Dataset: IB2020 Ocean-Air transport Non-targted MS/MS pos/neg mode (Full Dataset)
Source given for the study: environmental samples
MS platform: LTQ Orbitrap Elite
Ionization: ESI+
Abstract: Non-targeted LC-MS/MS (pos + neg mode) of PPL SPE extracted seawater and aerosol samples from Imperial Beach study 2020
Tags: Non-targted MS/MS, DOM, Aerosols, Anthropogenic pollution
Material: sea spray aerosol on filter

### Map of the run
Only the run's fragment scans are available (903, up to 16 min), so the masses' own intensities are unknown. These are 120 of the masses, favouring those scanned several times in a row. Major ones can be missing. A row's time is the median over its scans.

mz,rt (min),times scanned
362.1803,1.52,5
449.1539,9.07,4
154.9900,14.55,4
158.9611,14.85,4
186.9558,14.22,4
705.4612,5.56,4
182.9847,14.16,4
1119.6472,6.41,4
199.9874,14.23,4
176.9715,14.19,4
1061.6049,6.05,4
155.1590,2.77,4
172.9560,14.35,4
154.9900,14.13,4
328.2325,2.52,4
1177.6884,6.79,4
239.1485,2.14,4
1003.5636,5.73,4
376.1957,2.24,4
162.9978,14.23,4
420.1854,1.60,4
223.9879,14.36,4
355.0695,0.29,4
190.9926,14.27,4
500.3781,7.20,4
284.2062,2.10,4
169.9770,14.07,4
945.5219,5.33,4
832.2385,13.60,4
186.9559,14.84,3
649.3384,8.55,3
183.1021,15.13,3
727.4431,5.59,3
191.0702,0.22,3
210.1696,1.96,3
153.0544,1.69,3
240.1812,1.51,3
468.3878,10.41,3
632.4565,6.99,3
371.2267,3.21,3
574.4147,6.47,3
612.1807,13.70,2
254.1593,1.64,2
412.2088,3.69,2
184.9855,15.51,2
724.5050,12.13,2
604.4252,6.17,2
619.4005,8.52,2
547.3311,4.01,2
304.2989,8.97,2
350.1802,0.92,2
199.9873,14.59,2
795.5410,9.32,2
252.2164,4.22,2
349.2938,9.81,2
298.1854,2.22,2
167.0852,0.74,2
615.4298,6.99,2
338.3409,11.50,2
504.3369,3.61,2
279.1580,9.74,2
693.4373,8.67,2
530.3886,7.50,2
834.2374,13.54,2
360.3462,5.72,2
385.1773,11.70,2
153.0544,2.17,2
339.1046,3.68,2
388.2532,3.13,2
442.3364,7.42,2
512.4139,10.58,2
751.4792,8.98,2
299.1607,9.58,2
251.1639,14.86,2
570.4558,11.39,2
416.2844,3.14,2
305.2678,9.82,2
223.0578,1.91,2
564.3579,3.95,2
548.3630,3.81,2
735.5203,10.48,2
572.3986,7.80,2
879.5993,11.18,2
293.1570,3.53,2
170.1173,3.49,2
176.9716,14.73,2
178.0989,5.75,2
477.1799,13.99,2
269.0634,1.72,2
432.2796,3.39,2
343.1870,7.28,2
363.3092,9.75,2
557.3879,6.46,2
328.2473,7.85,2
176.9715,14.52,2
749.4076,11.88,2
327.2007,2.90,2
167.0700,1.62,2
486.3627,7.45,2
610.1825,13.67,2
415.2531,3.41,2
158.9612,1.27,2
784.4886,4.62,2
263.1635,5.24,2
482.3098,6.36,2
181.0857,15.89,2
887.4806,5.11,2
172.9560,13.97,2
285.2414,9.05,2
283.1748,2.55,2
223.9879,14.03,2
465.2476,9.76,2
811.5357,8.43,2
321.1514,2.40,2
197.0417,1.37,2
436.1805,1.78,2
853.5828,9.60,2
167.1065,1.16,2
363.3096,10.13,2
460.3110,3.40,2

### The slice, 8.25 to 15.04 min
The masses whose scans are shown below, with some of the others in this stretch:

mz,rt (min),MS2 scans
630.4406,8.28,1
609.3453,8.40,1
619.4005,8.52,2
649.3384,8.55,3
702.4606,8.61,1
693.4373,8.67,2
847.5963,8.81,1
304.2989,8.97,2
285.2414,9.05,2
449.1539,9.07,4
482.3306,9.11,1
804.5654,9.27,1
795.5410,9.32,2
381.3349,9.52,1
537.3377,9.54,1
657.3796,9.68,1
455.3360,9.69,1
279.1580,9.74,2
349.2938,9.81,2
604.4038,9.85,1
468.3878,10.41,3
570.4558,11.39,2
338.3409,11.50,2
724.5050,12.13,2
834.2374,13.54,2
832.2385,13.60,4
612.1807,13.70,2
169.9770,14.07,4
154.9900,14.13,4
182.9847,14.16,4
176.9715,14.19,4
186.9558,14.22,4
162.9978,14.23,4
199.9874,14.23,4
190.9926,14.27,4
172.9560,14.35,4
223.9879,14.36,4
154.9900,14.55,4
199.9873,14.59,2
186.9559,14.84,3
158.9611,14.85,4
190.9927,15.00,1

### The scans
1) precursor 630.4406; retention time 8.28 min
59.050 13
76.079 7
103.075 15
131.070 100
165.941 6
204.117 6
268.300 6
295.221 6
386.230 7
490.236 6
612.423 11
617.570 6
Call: Ion C30H64NO12+, likely [M+NH4]+ of C30H60O12; structure open. This scan alone may not settle the call. (p = 0.90).
Candidates for C30H60O12 [M+NH4]+, with the chance of each:
CC(O)COC(C)COC(C)COC(C)COC(C)COC(C)COC(C)COC(C)COC(C)COC(C)C(=O)O (in silico), p=0.08
CC(O)COC(C)COC(C)COC(C)COC(C)COC(C)COC(C)COC(C)COC(C)COCCC(=O)O, p=0.05
other, p=0.87
Peak formulas, by exact mass:
m/z 59.050 C3H7O+
m/z 103.075 C5H11O2+
m/z 131.070 C6H11O3+

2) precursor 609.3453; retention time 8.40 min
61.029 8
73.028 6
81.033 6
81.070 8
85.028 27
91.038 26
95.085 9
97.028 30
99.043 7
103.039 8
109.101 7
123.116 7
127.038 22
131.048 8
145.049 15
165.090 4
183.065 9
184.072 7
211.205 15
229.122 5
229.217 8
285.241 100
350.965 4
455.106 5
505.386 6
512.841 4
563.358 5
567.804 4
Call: Mass differences fit C12H20O10 to 285.241. Tentative formulas, best first: C29H53O13+ 0.62. Top candidate: [M+H]+ of C29H52O13. Under C29H53O13+: peaks explained: 285.241 C17H33O3+, 229.122 C15H17O2+, 211.205 C14H27O+, 183.065 C9H11O4+, 165.090 C10H13O2+, 145.049 C6H9O4+, 131.048 C9H7O+, 127.038 C6H7O3+, 123.116 C9H15+, 109.101 C8H13+, 103.039 C4H7O3+, 99.043 C5H7O2+, 97.028 C5H5O2+, 95.085 C7H11+, 91.038 C3H7O3+, 85.028 C4H5O2+, 81.070 C6H9+, 81.033 C5H5O+, 73.028 C3H5O2+, 61.029 C2H5O2+.

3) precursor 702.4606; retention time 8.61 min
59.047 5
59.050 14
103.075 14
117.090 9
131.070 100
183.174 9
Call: Ion C33H68NO14+, likely [M+NH4]+ of C33H64O14; structure open. (p = 0.88).
Peak formulas, by exact mass:
m/z 59.050 C3H7O+
m/z 103.075 C5H11O2+
m/z 117.090 C6H13O2+
m/z 131.070 C6H11O3+
m/z 183.174 C12H23O+

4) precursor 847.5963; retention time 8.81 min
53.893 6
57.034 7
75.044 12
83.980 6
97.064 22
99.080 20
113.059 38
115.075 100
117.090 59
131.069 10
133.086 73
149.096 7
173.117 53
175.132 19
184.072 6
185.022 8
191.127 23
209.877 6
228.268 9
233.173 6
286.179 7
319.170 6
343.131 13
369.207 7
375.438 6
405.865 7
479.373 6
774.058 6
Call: Tentative composition C42H87O16+. This ion alone may not settle the call. (p = 0.67).
Peak formulas, by exact mass:
m/z 57.034 C3H5O+
m/z 75.044 C3H7O2+
m/z 97.064 C6H9O+
m/z 99.080 C6H11O+
m/z 113.059 C6H9O2+
m/z 115.075 C6H11O2+
m/z 117.090 C6H13O2+
m/z 131.069 C6H11O3+
m/z 133.086 C6H13O3+
m/z 149.096 C10H13O+
m/z 173.117 C9H17O3+
m/z 175.132 C9H19O3+
m/z 191.127 C9H19O4+
m/z 233.173 C12H25O4+

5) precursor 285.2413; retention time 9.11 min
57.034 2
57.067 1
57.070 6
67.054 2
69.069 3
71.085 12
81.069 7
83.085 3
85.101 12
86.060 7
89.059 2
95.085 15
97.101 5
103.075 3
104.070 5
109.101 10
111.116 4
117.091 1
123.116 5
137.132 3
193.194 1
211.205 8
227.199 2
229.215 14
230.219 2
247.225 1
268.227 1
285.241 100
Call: Tentatively the lipid MG 14:0 (C17H34O4, [M+H-H2O]+). (p = 0.65).
Peak formulas, by exact mass:
m/z 57.034 C3H5O+
m/z 57.070 C4H9+
m/z 67.054 C5H7+
m/z 69.069 C5H9+
m/z 71.085 C5H11+
m/z 81.069 C6H9+
m/z 83.085 C6H11+
m/z 85.101 C6H13+
m/z 95.085 C7H11+
m/z 97.101 C7H13+
m/z 103.075 C5H11O2+
m/z 109.101 C8H13+
m/z 111.116 C8H15+
m/z 117.091 C6H13O2+
m/z 123.116 C9H15+
m/z 137.132 C10H17+
m/z 193.194 C14H25+
m/z 211.205 C14H27O+
m/z 227.199 C14H27O2+
m/z 229.215 C14H29O2+
m/z 247.225 C14H31O3+
m/z 285.241 C17H33O3+ (precursor)

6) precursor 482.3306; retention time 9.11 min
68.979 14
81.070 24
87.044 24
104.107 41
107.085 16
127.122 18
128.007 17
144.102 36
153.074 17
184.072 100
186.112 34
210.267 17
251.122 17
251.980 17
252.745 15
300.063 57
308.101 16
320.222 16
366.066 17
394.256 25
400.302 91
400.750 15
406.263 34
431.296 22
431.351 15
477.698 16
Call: Small ions: 107.085 C8H11+, 104.107 C5H14NO+, 87.044 C4H7O2+, 81.070 C6H9+. Often a marker: 104.107 (choline); isomers are possible.

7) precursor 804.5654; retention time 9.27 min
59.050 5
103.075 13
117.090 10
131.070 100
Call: Ion C39H82NO15+, likely [M+NH4]+ of C39H78O15; structure open. (p = 0.75).
Candidates for C39H78O15 [M+NH4]+, with the chance of each:
CC(O)COC(C)COC(C)COC(C)COC(C)COC(C)COC(C)COC(C)COC(C)COC(C)COC(C)COC(C)COC(C)C(=O)O (in silico), p=0.07
CC(O)COC(C)COC(C)COC(C)COC(C)COC(C)COC(C)COC(C)COC(C)COC(C)COC(C)COC(C)COCCC(=O)O, p=0.06
other, p=0.87
Peak formulas, by exact mass:
m/z 59.050 C3H7O+
m/z 103.075 C5H11O2+
m/z 117.090 C6H13O2+
m/z 131.070 C6H11O3+

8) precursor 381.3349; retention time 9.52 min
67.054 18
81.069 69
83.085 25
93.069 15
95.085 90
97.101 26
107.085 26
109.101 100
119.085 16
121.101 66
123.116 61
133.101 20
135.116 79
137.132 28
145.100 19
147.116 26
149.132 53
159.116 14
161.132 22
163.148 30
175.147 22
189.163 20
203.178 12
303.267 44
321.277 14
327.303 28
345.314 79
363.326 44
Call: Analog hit: FA 18:2;O | [M+H]+ | delta +84.0939 | +C6H12. Likely C24H44O3, observed as [M+H]+. Treat the relationship as a lead only.
Peak formulas, by exact mass:
m/z 67.054 C5H7+
m/z 81.069 C6H9+
m/z 83.085 C6H11+
m/z 93.069 C7H9+
m/z 95.085 C7H11+
m/z 97.101 C7H13+
m/z 107.085 C8H11+
m/z 109.101 C8H13+
m/z 119.085 C9H11+
m/z 121.101 C9H13+
m/z 123.116 C9H15+
m/z 133.101 C10H13+
m/z 135.116 C10H15+
m/z 137.132 C10H17+
m/z 145.100 C11H13+
m/z 147.116 C11H15+
m/z 149.132 C11H17+
m/z 159.116 C12H15+
m/z 161.132 C12H17+
m/z 163.148 C12H19+
m/z 175.147 C13H19+
m/z 189.163 C14H21+
m/z 203.178 C15H23+
m/z 327.303 C24H39+
m/z 345.314 C24H41O+
m/z 363.326 C24H43O2+

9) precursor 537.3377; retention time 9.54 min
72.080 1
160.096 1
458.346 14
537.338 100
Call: Ion formula C28H50NaO8+; adduct and structure open. This ion alone may not settle the call.

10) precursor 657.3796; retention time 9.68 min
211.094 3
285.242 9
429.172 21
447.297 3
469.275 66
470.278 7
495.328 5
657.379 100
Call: No annotation.

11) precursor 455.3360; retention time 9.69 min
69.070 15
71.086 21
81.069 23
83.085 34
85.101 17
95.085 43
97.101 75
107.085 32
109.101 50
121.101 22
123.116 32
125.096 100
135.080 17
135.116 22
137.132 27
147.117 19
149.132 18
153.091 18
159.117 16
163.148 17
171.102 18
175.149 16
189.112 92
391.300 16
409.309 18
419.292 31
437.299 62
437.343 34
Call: Small ions: 163.148 C12H19+, 159.117 C12H15+, 153.091 C9H13O2+, 149.132 C11H17+, 147.117 C11H15+, 137.132 C10H17+, 135.116 C10H15+, 135.080 C9H11O+, 125.096 C8H13O+, 123.116 C9H15+, 121.101 C9H13+, 109.101 C8H13+, 107.085 C8H11+, 97.101 C7H13+, 95.085 C7H11+, 85.101 C6H13+, 83.085 C6H11+, 81.069 C6H9+. Tentative formulas, best first: C26H47O6+ 0.45.

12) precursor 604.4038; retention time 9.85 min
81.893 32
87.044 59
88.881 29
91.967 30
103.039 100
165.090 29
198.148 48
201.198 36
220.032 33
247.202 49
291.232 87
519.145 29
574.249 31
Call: Tentative composition C31H58NO10+.

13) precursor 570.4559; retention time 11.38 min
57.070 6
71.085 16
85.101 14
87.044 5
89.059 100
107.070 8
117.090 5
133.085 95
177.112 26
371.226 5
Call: [M+NH4]+ of C29H60O9; a weak lead is CCCCCCCCCCCCCOCCOCCOCCOCCOCCOCCOCCOCCO or something close to it. (p = 0.52). Likely class: Organooxygen compounds.
Candidates for C29H60O9 [M+NH4]+, with the chance of each:
CCCCCCCCCCCCCOCCOCCOCCOCCOCCOCCOCCOCCO, p=0.32
CC(C)CCCCCCCCCCOCCOCCOCCOCCOCCOCCOCCOCCO, p=0.10
other, p=0.58
Peak formulas, by exact mass:
m/z 57.070 C4H9+
m/z 71.085 C5H11+
m/z 85.101 C6H13+
m/z 87.044 C4H7O2+
m/z 89.059 C4H9O2+
m/z 107.070 C4H11O3+
m/z 117.090 C6H13O2+
m/z 133.085 C6H13O3+
m/z 177.112 C8H17O4+
m/z 371.226 C16H35O9+

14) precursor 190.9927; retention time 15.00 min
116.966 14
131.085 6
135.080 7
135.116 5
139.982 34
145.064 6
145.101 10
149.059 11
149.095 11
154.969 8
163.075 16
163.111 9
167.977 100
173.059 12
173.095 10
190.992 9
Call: Likely inorganic or metal-containing ion. (p = 0.80)

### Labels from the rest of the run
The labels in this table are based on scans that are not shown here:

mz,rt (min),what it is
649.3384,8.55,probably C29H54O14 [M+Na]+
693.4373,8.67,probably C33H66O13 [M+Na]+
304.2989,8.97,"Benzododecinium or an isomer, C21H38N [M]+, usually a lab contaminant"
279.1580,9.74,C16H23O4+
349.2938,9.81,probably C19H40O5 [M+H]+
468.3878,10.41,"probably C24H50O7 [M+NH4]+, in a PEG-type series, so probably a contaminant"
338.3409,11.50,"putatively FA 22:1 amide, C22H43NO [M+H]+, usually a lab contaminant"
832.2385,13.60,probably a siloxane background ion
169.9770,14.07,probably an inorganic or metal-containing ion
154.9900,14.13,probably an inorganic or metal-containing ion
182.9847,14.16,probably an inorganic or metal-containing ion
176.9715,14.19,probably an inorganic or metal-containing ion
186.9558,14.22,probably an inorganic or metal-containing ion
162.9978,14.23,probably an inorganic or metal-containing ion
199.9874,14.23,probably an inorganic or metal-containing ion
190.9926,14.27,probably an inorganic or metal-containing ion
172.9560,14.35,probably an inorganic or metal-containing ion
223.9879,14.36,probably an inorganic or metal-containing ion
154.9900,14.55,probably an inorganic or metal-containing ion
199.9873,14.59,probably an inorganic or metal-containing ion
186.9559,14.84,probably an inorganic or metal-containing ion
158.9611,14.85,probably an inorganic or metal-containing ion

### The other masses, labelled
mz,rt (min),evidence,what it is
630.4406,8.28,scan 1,probably C30H60O12 [M+NH4]+
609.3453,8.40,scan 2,not assigned
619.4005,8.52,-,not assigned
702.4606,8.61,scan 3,probably C33H64O14 [M+NH4]+
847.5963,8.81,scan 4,tentatively C42H87O16+
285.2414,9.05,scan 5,"tentatively MG 14:0, C17H34O4 [M+H-H2O]+"
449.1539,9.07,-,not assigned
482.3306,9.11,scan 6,not assigned
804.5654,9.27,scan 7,probably C39H78O15 [M+NH4]+
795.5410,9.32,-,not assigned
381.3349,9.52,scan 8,probably C24H44O3 [M+H]+
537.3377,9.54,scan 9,probably C28H50NaO8+
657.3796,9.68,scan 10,not assigned
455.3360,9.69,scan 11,not assigned
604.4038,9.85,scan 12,tentatively C31H58NO10+
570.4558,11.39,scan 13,"tentatively CCCCCCCCCCCCCOCCOCCOCCOCCOCCOCCOCCOCCO or an isomer, C29H60O9 [M+NH4]+, usually a lab contaminant"
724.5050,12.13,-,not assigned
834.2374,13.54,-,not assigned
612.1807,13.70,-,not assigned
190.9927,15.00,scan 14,probably an inorganic or metal-containing ion